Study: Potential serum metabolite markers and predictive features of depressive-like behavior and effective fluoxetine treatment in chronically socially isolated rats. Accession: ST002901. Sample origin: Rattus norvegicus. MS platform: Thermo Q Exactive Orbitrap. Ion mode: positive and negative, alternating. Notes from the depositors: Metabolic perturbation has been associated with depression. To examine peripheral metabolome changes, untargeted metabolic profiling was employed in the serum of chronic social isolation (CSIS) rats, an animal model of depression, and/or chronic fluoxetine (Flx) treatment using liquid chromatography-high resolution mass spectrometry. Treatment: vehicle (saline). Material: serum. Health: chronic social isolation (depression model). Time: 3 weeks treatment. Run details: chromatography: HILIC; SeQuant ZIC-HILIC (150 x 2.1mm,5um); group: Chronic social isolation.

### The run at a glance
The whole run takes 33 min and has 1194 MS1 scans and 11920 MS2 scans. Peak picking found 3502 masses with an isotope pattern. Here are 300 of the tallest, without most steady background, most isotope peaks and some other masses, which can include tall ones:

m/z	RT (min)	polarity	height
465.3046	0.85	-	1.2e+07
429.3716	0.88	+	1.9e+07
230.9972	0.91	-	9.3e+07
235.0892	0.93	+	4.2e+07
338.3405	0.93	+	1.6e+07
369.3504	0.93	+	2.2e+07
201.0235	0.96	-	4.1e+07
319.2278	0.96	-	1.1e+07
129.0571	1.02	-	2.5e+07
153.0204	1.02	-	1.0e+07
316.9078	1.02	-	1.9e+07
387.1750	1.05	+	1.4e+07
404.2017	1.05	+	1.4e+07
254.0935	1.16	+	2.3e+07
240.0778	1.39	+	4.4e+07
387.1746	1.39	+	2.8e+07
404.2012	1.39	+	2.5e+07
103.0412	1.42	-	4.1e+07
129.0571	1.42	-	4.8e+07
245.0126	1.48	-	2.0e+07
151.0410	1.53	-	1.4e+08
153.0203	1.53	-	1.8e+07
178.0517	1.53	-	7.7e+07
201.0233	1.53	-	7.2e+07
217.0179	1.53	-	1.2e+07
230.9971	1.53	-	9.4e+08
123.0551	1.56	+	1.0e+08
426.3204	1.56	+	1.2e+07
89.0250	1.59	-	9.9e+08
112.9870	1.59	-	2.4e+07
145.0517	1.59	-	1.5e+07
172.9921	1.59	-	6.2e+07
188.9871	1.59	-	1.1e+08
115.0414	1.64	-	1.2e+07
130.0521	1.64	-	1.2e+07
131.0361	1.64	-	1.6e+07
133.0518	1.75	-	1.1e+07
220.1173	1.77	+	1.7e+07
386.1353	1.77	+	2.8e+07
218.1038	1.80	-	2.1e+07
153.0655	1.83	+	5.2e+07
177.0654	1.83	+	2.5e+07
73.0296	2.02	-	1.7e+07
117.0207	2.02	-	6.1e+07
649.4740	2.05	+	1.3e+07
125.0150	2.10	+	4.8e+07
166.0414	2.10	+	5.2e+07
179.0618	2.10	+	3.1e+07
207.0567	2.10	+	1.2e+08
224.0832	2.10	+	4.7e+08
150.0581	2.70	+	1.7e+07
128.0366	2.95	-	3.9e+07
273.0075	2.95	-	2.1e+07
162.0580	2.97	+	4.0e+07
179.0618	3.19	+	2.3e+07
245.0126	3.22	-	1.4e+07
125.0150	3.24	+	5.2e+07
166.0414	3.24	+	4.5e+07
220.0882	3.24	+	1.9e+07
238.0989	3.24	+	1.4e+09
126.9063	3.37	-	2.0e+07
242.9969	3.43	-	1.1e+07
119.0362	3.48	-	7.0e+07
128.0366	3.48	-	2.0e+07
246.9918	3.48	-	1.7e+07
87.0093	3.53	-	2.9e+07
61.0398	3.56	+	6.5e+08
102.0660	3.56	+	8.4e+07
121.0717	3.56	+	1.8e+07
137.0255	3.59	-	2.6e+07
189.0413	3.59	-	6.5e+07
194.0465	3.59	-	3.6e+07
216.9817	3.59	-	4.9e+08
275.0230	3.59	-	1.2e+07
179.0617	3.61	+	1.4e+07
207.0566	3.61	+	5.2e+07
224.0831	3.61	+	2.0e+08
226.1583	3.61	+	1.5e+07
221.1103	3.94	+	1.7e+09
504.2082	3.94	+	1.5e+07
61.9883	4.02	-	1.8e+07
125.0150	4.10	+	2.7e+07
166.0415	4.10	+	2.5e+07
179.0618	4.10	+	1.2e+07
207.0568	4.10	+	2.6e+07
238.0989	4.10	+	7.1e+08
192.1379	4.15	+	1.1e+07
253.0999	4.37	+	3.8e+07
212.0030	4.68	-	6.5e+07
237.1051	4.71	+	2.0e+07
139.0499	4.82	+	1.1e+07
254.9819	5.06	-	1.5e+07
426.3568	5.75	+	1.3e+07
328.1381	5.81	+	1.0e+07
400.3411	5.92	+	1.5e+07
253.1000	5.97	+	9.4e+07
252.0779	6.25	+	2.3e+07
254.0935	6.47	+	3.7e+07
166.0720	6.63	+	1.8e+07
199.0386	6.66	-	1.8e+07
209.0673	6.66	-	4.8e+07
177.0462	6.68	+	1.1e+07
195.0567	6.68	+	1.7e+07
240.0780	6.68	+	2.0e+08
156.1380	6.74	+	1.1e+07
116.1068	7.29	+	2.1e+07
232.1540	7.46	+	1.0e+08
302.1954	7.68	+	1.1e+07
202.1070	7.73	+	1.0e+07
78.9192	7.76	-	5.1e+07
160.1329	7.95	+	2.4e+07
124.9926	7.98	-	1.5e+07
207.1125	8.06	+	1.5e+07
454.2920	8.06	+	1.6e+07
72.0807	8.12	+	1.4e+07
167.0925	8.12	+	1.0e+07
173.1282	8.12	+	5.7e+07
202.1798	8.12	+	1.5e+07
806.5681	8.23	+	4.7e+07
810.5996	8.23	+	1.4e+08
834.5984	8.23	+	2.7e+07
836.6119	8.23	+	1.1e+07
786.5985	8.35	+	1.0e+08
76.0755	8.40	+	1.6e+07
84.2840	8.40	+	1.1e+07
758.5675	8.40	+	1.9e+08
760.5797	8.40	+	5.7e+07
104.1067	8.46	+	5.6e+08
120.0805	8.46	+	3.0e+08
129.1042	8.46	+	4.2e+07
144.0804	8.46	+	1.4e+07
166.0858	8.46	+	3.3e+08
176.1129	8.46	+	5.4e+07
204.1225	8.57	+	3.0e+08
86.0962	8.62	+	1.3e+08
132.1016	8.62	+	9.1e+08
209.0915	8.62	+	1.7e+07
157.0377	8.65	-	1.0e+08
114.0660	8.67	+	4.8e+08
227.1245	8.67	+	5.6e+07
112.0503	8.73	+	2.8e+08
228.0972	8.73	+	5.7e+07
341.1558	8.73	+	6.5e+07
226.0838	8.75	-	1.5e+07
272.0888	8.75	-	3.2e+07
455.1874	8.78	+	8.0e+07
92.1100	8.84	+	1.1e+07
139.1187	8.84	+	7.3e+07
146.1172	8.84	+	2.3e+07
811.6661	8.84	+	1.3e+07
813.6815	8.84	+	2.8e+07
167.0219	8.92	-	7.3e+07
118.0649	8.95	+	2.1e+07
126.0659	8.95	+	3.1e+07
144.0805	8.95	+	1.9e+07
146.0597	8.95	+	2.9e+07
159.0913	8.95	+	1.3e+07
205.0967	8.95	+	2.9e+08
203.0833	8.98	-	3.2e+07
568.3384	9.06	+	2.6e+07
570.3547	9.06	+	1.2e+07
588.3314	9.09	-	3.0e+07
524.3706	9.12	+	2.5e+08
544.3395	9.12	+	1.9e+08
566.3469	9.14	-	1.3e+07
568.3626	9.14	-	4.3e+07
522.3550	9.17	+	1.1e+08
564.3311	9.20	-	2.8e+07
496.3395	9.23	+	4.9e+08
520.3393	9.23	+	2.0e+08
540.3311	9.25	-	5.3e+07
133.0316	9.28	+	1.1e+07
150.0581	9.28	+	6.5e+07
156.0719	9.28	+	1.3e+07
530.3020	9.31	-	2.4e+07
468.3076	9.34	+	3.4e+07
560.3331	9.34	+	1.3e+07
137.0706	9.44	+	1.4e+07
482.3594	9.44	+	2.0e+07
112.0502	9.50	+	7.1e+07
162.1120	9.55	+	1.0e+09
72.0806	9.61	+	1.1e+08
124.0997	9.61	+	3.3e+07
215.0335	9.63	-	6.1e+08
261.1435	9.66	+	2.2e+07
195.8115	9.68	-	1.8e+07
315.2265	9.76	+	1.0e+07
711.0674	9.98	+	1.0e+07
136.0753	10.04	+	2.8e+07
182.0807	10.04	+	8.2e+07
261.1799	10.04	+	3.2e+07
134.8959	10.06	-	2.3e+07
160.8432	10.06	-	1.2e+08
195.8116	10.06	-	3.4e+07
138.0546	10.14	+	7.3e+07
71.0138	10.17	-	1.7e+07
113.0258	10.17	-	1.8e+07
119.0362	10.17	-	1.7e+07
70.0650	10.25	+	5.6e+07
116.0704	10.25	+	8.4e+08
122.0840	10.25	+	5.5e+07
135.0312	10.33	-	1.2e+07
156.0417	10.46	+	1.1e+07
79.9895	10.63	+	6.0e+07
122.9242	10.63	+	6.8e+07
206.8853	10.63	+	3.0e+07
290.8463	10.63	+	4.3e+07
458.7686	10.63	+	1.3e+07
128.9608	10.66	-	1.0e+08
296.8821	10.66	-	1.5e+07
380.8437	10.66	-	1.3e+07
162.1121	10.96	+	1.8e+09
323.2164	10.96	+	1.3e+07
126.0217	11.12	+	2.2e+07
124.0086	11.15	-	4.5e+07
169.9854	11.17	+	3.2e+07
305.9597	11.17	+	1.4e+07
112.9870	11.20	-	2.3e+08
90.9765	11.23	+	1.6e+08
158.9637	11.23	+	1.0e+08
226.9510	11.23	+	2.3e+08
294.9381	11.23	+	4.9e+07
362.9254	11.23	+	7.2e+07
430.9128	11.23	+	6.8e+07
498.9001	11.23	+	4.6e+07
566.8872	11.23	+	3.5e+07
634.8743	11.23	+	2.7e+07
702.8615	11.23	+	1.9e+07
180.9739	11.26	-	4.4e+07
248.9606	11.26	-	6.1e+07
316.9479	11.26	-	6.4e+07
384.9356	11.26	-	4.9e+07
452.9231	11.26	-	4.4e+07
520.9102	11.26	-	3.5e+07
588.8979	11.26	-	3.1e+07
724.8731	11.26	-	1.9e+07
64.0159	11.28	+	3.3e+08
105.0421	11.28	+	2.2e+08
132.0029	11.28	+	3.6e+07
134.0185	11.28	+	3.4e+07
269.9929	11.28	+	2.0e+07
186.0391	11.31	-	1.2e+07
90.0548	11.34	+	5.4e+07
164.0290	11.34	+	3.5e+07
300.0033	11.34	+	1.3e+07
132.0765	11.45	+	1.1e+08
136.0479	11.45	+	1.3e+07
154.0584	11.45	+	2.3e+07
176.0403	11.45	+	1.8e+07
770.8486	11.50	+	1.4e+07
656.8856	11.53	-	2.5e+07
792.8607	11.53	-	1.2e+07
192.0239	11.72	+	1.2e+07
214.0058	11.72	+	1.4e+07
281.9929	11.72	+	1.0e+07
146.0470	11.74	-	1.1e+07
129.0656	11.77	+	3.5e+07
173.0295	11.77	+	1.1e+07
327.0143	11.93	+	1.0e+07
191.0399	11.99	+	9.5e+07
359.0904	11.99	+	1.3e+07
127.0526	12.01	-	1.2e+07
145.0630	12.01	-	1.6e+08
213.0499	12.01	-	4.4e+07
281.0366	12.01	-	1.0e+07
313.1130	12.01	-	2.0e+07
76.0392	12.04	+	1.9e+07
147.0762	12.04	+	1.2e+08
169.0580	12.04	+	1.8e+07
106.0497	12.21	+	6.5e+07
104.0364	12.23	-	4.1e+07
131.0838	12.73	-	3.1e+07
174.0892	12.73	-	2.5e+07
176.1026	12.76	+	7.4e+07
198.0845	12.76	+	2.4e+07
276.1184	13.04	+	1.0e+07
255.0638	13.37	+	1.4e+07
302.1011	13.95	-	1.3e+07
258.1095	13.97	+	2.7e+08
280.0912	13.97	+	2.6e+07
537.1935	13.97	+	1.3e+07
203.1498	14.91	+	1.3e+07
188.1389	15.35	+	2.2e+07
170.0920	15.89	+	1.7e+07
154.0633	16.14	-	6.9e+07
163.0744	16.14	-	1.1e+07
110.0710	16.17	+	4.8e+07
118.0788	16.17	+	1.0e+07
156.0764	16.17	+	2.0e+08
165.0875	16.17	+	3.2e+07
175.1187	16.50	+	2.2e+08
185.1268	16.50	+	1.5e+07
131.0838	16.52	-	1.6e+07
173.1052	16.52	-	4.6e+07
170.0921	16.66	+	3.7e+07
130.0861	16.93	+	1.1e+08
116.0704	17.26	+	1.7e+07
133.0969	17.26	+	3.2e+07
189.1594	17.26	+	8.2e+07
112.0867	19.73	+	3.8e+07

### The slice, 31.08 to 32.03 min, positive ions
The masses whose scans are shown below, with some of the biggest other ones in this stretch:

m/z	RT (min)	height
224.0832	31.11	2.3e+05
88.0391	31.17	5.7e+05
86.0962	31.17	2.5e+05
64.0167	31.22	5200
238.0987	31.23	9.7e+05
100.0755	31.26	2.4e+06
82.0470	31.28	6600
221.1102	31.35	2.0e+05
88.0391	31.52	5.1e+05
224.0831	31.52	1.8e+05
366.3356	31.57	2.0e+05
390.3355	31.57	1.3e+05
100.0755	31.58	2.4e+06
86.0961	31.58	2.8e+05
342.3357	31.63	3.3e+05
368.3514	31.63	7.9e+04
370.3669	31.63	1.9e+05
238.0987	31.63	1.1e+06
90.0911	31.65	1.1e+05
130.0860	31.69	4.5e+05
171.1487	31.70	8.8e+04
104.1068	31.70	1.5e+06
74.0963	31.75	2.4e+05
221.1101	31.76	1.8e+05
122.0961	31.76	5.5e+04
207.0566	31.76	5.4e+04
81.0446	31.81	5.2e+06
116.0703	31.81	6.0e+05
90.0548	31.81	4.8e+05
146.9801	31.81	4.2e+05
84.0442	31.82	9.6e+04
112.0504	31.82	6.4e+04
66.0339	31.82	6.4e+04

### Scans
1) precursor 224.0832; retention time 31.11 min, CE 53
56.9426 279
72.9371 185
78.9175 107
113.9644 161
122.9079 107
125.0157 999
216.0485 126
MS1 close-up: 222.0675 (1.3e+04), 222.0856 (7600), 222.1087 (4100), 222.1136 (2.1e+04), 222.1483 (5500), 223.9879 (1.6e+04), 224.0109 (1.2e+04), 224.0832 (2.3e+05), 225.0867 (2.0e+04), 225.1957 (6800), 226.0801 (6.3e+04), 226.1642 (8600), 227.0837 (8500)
Ion formula C12H15ClNO+; adduct and structure open.
Fragment ions: m/z 125.0157 C7H6Cl+ (loss of C5H9NO)

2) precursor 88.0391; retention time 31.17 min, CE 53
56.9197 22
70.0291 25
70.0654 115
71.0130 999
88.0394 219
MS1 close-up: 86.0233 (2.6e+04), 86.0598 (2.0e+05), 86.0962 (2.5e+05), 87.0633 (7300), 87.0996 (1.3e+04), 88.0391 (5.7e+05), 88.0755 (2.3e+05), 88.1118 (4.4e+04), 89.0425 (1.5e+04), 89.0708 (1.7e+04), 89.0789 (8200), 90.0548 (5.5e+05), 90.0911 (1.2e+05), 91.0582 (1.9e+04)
Ion formula C3H6NO2+; adduct and structure open.
Fragment ions: m/z 71.0130 C3H3O2+ (loss of NH3); m/z 88.0394 C3H6NO2+ (precursor)

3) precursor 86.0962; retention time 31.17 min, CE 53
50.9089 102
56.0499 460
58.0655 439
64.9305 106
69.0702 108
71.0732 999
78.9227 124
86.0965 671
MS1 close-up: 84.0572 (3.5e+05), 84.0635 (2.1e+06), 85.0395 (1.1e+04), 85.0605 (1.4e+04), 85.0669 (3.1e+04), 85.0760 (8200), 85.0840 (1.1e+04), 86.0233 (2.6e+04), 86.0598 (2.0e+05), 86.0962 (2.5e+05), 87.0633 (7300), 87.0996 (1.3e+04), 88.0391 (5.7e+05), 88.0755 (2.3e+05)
Ion formula C5H12N+; adduct and structure open. Likely class: Organonitrogen compounds.
Fragment ions: m/z 56.0499 C3H6N+ (loss of C2H6); m/z 58.0655 C3H8N+ (loss of C2H4); m/z 69.0702 C5H9+ (loss of NH3); m/z 86.0965 C5H12N+ (precursor)

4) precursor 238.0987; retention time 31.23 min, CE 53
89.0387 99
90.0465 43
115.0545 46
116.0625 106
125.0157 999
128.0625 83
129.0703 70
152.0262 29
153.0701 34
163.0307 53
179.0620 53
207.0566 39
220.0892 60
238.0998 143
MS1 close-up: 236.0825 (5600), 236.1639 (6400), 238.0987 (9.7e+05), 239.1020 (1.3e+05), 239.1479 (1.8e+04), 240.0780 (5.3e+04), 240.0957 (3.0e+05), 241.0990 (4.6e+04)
Ion formula C13H17ClNO+; adduct and structure open.
Fragment ions: m/z 89.0387 C7H5+; m/z 115.0545 C9H7+; m/z 116.0625 C9H8+•; m/z 125.0157 C7H6Cl+; m/z 129.0703 C10H9+; m/z 163.0307 C10H8Cl+ (loss of C3H9NO); m/z 179.0620 C11H12Cl+ (loss of C2H5NO); m/z 220.0892 C13H15ClN+ (loss of H2O); m/z 238.0998 C13H17ClNO+ (precursor)

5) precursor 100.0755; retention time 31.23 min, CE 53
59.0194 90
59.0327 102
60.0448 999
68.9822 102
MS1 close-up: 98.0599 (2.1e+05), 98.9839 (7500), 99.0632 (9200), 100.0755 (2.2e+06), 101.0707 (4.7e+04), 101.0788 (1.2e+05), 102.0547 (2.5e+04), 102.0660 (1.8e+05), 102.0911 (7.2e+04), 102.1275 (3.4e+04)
Ion formula C5H10NO+; adduct and structure open.
Chance of each structure for C5H9NO [M+H]+: alpha-Valerolactam, CCCC1NC1=O: 0.08; 3-propan-2-ylaziridin-2-one, CC(C)C1NC1=O: 0.05; none of these: 0.87
Fragment ions: m/z 60.0448 C2H6NO+ (loss of C3H4)

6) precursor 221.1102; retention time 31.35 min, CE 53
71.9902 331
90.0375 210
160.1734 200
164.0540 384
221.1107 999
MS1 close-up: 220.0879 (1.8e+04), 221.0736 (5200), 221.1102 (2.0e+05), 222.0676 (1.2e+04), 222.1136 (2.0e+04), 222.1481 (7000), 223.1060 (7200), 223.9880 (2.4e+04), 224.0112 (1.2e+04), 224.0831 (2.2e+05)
Xylazine, Cc1cccc(C)c1NC1=NCCCS1; C12H16N2S, [M+H]+. No standard was run. Likely class: Benzene and substituted derivatives.
Chance of each structure for C12H16N2S [M+H]+: Xylazine, Cc1cccc(C)c1NC1=NCCCS1: 0.90; N-(2,3-dimethylphenyl)-5,6-dihydro-4H-1,3-thiazin-2-amine, Cc1cccc(NC2=NCCCS2)c1C: 0.04; none of these: 0.06
Fragment ions: m/z 71.9902 C2H2NS+; m/z 90.0375 C3H8NS+; m/z 164.0540 C9H10NS+ (loss of C3H7N); m/z 221.1107 C12H17N2S+ (precursor)

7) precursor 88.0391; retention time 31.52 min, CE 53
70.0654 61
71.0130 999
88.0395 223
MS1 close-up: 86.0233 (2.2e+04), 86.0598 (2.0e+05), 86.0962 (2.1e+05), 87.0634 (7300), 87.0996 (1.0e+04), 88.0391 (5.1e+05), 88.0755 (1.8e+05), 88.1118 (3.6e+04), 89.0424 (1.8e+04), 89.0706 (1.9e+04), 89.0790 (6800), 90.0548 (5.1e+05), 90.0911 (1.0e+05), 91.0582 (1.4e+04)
Ion formula C3H6NO2+; adduct and structure open.
Fragment ions: m/z 71.0130 C3H3O2+ (loss of NH3); m/z 88.0395 C3H6NO2+ (precursor)

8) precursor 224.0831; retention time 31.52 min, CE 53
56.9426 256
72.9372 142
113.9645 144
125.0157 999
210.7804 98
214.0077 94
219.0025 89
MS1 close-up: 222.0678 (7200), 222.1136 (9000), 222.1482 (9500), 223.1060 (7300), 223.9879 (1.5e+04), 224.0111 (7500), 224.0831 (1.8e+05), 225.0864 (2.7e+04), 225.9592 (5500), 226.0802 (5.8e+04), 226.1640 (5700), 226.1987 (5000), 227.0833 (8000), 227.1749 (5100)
Ion formula C12H15ClNO+; adduct and structure open.
Fragment ions: m/z 125.0157 C7H6Cl+ (loss of C5H9NO)

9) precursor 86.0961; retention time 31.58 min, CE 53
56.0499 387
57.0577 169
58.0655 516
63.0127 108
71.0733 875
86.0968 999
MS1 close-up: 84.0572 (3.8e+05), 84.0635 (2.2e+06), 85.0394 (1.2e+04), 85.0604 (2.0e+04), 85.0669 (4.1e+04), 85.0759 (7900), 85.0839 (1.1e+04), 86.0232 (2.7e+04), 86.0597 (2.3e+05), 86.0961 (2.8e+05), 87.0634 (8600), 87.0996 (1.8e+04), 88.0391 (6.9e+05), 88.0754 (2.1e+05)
Ion formula C5H12N+; adduct and structure open. Likely class: Organonitrogen compounds.
Fragment ions: m/z 56.0499 C3H6N+ (loss of C2H6); m/z 58.0655 C3H8N+ (loss of C2H4); m/z 86.0968 C5H12N+ (precursor)

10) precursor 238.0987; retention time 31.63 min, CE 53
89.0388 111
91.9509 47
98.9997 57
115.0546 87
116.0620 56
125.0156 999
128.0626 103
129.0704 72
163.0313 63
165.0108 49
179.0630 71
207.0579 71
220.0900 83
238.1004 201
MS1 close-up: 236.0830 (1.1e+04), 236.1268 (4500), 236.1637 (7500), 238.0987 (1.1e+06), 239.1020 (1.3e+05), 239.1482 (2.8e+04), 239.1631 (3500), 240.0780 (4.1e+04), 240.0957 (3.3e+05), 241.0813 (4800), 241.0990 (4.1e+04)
Ion formula C13H17ClNO+; adduct and structure open. Likely class: Benzene and substituted derivatives.
Fragment ions: m/z 89.0388 C7H5+; m/z 98.9997 C5H4Cl+; m/z 115.0546 C9H7+; m/z 125.0156 C7H6Cl+; m/z 128.0626 C10H8+•; m/z 129.0704 C10H9+; m/z 163.0313 C10H8Cl+ (loss of C3H9NO); m/z 165.0108 C9H6ClO+ (loss of C4H11N); m/z 179.0630 C11H12Cl+ (loss of C2H5NO); m/z 207.0579 C12H12ClO+ (loss of CH5N); m/z 220.0900 C13H15ClN+ (loss of H2O); m/z 238.1004 C13H17ClNO+ (precursor)

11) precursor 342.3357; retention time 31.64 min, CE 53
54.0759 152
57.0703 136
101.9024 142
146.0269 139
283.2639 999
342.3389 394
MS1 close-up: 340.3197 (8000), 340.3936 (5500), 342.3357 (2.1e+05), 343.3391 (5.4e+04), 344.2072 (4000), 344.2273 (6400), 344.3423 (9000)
Ion formula C21H44NO2+; adduct and structure open.
Fragment ions: m/z 57.0703 C4H9+; m/z 283.2639 C18H35O2+ (loss of C3H9N); m/z 342.3389 C21H44NO2+ (precursor)

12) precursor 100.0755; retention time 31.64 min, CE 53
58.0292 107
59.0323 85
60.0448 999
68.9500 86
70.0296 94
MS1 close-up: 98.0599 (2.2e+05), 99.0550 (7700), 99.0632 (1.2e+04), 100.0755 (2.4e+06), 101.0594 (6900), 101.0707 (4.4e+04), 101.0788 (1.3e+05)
Ion formula C5H10NO+; adduct and structure open.
Chance of each structure for C5H9NO [M+H]+: alpha-Valerolactam, CCCC1NC1=O: 0.12; 3-propan-2-ylaziridin-2-one, CC(C)C1NC1=O: 0.05; none of these: 0.83
Fragment ions: m/z 58.0292 C2H4NO+ (loss of C3H6); m/z 60.0448 C2H6NO+ (loss of C3H4); m/z 70.0296 C3H4NO+ (loss of C2H6)

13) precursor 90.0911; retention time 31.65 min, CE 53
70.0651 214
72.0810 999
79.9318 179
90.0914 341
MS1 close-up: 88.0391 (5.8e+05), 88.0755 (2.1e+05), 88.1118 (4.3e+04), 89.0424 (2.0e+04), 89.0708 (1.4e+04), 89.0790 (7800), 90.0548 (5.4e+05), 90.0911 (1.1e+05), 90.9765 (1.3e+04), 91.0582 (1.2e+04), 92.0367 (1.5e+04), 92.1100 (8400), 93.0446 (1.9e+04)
Ion C4H12NO+, likely [M+H]+ of C4H11NO; structure open.
Chance of each structure for C4H11NO [M+H]+: Dimethylethanolamine, CN(C)CCO: 0.41; 2-(ethylamino)ethanol, CCNCCO: 0.08; propan-2-yloxymethanamine, CC(C)OCN: 0.03; none of these: 0.48
Fragment ions: m/z 72.0810 C4H10N+ (loss of H2O); m/z 90.0914 C4H12NO+ (precursor)

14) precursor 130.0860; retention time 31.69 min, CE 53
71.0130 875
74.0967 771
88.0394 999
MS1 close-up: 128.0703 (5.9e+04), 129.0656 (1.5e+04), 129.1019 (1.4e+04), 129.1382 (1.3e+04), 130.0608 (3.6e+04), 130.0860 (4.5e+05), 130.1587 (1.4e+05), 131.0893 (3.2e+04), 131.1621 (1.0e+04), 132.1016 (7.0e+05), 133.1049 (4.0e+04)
Ion C6H12NO2+, likely [M+H]+ of C6H11NO2; structure open.
Chance of each structure for C6H11NO2 [M+H]+: CC(C)NC(=O)C=CO (in silico): 0.09; 3-propoxyprop-2-enamide, CCCOC=CC(N)=O: 0.03; 3-hydroxy-N-propylprop-2-enamide, CCCNC(=O)C=CO: 0.03; none of these: 0.85
Fragment ions: m/z 71.0130 C3H3O2+ (loss of C3H9N); m/z 74.0967 C4H12N+ (loss of C2O2); m/z 88.0394 C3H6NO2+ (loss of C3H6)

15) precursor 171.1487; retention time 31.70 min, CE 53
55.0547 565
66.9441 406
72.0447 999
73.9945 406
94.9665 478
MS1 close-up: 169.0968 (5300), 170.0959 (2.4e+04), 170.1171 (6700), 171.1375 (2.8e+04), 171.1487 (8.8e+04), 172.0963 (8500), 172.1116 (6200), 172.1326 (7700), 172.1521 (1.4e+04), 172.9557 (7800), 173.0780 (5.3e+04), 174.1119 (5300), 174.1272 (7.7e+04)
Ion formula C9H19N2O+; adduct and structure open.
Chance of each structure for C9H18N2O [M+H]+: 3-Cyclohexyl-1,1-dimethylurea, CN(C)C(=O)NC1CCCCC1: 0.25; none of these: 0.75
Fragment ions: m/z 55.0547 C4H7+; m/z 72.0447 C3H6NO+ (loss of C6H13N)

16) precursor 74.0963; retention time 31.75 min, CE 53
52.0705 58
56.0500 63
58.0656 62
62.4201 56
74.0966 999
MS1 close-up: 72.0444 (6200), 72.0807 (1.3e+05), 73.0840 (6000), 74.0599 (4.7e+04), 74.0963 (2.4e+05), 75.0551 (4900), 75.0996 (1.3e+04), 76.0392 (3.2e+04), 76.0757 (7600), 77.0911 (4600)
Ion C4H12N+, likely [M+H]+ of C4H11N; structure open.

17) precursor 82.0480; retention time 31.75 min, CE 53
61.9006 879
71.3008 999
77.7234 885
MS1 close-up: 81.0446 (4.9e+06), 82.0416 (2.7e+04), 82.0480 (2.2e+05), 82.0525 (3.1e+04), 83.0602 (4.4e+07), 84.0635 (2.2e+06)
Ion formula C4H5N2+; adduct and structure open. What was isolated is the M+1 isotope of that ion.

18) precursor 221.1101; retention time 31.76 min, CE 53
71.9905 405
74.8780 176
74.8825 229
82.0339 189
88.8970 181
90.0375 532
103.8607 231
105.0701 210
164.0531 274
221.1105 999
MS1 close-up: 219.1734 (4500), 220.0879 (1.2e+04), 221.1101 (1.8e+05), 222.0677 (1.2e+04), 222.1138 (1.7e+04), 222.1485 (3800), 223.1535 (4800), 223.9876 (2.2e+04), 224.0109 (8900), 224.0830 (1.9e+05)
Likely Xylazine, Cc1cccc(C)c1NC1=NCCCS1 or a close isomer (C12H16N2S, [M+H]+).
Chance of each structure for C12H16N2S [M+H]+: Xylazine, Cc1cccc(C)c1NC1=NCCCS1: 0.44; none of these: 0.56
Fragment ions: m/z 71.9905 C2H2NS+; m/z 90.0375 C3H8NS+; m/z 105.0701 C8H9+; m/z 164.0531 C9H10NS+ (loss of C3H7N); m/z 221.1105 C12H17N2S+ (precursor)

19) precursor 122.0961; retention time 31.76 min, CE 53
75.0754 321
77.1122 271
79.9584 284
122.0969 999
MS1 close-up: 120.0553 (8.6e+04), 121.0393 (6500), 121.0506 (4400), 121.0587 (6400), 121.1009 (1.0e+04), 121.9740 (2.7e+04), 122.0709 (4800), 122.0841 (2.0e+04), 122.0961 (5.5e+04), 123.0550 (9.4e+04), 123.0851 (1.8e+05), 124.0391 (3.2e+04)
Ion formula probably C8H12N+.

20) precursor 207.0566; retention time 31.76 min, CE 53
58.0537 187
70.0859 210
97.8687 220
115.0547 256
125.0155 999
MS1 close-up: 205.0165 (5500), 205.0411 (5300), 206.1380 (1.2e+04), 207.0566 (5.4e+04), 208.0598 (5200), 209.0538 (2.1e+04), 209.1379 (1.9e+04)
Ion formula probably C12H12ClO+. This ion alone may not settle the call.
Fragment ions: m/z 115.0547 C9H7+ (loss of C3H5ClO); m/z 125.0155 C7H6Cl+ (loss of C5H6O)

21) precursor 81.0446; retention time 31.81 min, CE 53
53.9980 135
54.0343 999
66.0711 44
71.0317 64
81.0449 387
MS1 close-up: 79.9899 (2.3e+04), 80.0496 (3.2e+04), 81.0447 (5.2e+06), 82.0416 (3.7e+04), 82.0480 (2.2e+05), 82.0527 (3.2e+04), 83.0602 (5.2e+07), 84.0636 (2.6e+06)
Ion formula C4H5N2+; adduct and structure open.
Chance of each structure for C4H4N2 [M+H]+: Pyrimidine, c1cncnc1: 0.14; Pyrazine, c1cnccn1: 0.08; none of these: 0.78
Fragment ions: m/z 54.0343 C3H4N+ (loss of HCN); m/z 81.0449 C4H5N2+ (precursor)

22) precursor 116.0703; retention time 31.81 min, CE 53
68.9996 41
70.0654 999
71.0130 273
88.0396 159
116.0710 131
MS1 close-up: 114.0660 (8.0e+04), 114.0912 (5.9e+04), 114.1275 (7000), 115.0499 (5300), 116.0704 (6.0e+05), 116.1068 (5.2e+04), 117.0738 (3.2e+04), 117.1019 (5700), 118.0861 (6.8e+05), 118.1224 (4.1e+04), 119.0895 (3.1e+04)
Tentatively Proline, O=C(O)C1CCCN1 (C5H9NO2, [M+H]+).
Chance of each structure for C5H9NO2 [M+H]+: Proline, O=C(O)C1CCCN1: 0.59; none of these: 0.41
Fragment ions: m/z 70.0654 C4H8N+ (loss of CH2O2); m/z 71.0130 C3H3O2+ (loss of C2H7N); m/z 88.0396 C3H6NO2+ (loss of C2H4); m/z 116.0710 C5H10NO2+ (precursor)

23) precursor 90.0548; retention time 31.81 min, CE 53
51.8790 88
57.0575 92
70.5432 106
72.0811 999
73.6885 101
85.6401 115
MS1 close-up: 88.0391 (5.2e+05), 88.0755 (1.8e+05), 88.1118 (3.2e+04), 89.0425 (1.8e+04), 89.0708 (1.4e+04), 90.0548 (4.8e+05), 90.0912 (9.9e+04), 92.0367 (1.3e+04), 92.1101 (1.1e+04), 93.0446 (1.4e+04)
Ion formula C3H8NO2+; adduct and structure open. Much of the strong signal is not assigned to this ion.

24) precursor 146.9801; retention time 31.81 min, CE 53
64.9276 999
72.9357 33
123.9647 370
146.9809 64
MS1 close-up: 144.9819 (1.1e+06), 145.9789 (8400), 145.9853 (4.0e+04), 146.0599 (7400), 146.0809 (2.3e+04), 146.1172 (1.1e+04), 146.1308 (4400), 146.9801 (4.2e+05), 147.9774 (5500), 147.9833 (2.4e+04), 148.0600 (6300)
Likely inorganic or metal-containing ion. A better scan would help confirm this.

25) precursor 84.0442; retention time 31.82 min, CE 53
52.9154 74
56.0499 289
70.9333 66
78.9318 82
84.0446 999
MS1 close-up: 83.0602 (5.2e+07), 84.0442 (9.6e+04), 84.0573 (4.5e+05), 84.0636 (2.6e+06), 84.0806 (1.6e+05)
Ion C4H6NO+, likely [M+H]+ of C4H5NO; structure open. The spectrum may be mixed.
Fragment ions: m/z 56.0499 C3H6N+ (loss of CO); m/z 84.0446 C4H6NO+ (precursor)

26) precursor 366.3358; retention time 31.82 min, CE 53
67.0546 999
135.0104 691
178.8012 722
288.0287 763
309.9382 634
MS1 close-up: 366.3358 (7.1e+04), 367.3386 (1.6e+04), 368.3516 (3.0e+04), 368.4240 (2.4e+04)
Ion formula probably C23H44NO2+. Much of the strong signal is not assigned to this ion.

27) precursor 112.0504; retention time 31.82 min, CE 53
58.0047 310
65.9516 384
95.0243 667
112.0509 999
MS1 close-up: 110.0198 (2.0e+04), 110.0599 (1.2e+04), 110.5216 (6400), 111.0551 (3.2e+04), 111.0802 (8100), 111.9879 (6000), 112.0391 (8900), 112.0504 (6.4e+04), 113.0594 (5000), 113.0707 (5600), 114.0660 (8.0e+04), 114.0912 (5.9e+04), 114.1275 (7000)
Ion C4H6N3O+, likely [M+H]+ of C4H5N3O; structure open.
Chance of each structure for C4H5N3O [M+H]+: Cytosine, N=c1ccnc(O)[nH]1: 0.27; none of these: 0.73
Fragment ions: m/z 95.0243 C4H3N2O+ (loss of NH3); m/z 112.0509 C4H6N3O+ (precursor)

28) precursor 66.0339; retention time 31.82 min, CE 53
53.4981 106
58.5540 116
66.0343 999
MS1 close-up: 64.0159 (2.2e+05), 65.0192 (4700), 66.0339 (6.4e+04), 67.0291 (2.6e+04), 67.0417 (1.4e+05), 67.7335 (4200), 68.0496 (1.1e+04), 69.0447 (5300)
Ion formula probably C4H4N+. This ion alone may not settle the call.

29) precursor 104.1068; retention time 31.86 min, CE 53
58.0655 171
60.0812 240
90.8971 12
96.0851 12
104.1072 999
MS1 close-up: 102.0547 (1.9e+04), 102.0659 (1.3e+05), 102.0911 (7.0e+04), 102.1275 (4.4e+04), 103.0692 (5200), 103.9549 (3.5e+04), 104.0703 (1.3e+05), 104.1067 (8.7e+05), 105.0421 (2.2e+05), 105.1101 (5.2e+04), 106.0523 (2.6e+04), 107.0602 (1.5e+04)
Ion formula C5H14NO+; adduct and structure open.
Fragment ions: m/z 58.0655 C3H8N+ (loss of C2H6O); m/z 60.0812 C3H10N+ (loss of C2H4O); m/z 104.1072 C5H14NO+ (precursor)

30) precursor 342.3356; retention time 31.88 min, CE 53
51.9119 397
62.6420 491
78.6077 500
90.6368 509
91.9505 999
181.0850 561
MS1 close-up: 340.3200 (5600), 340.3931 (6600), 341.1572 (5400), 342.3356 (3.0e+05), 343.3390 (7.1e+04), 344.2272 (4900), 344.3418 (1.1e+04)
Ion formula C21H44NO2+; adduct and structure open. A better scan would help confirm this. Much of the strong signal is not assigned to this ion.

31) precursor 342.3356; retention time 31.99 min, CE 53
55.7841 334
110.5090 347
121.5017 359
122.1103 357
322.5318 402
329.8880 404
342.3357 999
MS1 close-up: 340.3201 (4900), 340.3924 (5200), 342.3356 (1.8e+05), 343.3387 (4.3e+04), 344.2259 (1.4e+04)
Ion formula C21H44NO2+; adduct and structure open. A better scan would help confirm this. Much of the strong signal is not assigned to this ion.

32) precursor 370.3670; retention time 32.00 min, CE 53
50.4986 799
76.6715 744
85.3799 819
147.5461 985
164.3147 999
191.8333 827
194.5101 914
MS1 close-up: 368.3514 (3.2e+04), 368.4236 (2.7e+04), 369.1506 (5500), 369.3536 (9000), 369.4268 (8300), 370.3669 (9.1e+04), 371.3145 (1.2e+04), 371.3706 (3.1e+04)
Ion formula probably C23H48NO2+. A better scan would help confirm this. Much of the strong signal is not assigned to this ion.

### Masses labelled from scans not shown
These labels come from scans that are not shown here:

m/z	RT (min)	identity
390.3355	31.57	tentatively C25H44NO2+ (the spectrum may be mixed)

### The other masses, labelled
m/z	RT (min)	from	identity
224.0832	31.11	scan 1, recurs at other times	C12H15ClNO+ (perhaps background, or a peak's tail)
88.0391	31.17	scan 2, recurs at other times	C3H6NO2+ (perhaps background, or a peak's tail)
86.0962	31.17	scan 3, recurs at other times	C5H12N+ (perhaps background, or a peak's tail)
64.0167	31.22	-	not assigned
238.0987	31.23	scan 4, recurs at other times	C13H17ClNO+ (perhaps background, or a peak's tail)
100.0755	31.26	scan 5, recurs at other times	C5H10NO+ (perhaps background, or a peak's tail)
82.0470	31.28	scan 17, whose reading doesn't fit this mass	not assigned
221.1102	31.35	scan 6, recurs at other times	Xylazine, C12H16N2S [M+H]+ (perhaps background, or a peak's tail)
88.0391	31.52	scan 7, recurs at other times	C3H6NO2+ (perhaps background, or a peak's tail)
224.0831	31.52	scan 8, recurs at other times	C12H15ClNO+ (perhaps background, or a peak's tail)
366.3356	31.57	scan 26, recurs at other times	tentatively C23H44NO2+ (the spectrum may be mixed) (perhaps background, or a peak's tail)
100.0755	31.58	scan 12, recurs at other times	C5H10NO+ (perhaps background, or a peak's tail)
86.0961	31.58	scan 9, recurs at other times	C5H12N+ (perhaps background, or a peak's tail)
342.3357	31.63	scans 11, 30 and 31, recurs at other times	C21H44NO2+ (perhaps background, or a peak's tail)
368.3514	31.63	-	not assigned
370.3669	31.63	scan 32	tentatively C23H48NO2+ (the spectrum may be mixed)
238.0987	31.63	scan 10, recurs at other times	C13H17ClNO+ (perhaps background, or a peak's tail)
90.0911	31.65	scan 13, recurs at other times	probably C4H11NO [M+H]+ (perhaps background, or a peak's tail)
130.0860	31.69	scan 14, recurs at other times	probably C6H11NO2 [M+H]+ (perhaps background, or a peak's tail)
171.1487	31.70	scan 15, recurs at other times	C9H19N2O+ (perhaps background, or a peak's tail)
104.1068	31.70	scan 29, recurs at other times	C5H14NO+ (perhaps background, or a peak's tail)
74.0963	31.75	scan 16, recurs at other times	probably C4H11N [M+H]+ (perhaps background, or a peak's tail)
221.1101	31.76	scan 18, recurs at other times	likely Xylazine or an isomer, C12H16N2S [M+H]+ (perhaps background, or a peak's tail)
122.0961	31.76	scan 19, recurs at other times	tentatively C8H12N+ (perhaps background, or a peak's tail)
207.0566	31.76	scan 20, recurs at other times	tentatively C12H12ClO+ (perhaps background, or a peak's tail)
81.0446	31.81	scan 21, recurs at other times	C4H5N2+ (perhaps background, or a peak's tail)
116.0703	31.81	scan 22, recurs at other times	tentatively Proline, C5H9NO2 [M+H]+ (perhaps background, or a peak's tail)
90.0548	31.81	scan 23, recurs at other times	probably C3H8NO2+ (the spectrum may be mixed) (perhaps background, or a peak's tail)
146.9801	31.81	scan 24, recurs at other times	probably an inorganic or metal-containing ion (perhaps background, or a peak's tail)
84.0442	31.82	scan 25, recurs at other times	probably C4H5NO [M+H]+ (the spectrum may be mixed) (perhaps background, or a peak's tail)
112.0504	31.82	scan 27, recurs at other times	probably C4H5N3O [M+H]+ (perhaps background, or a peak's tail)
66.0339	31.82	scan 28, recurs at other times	tentatively C4H4N+ (perhaps background, or a peak's tail)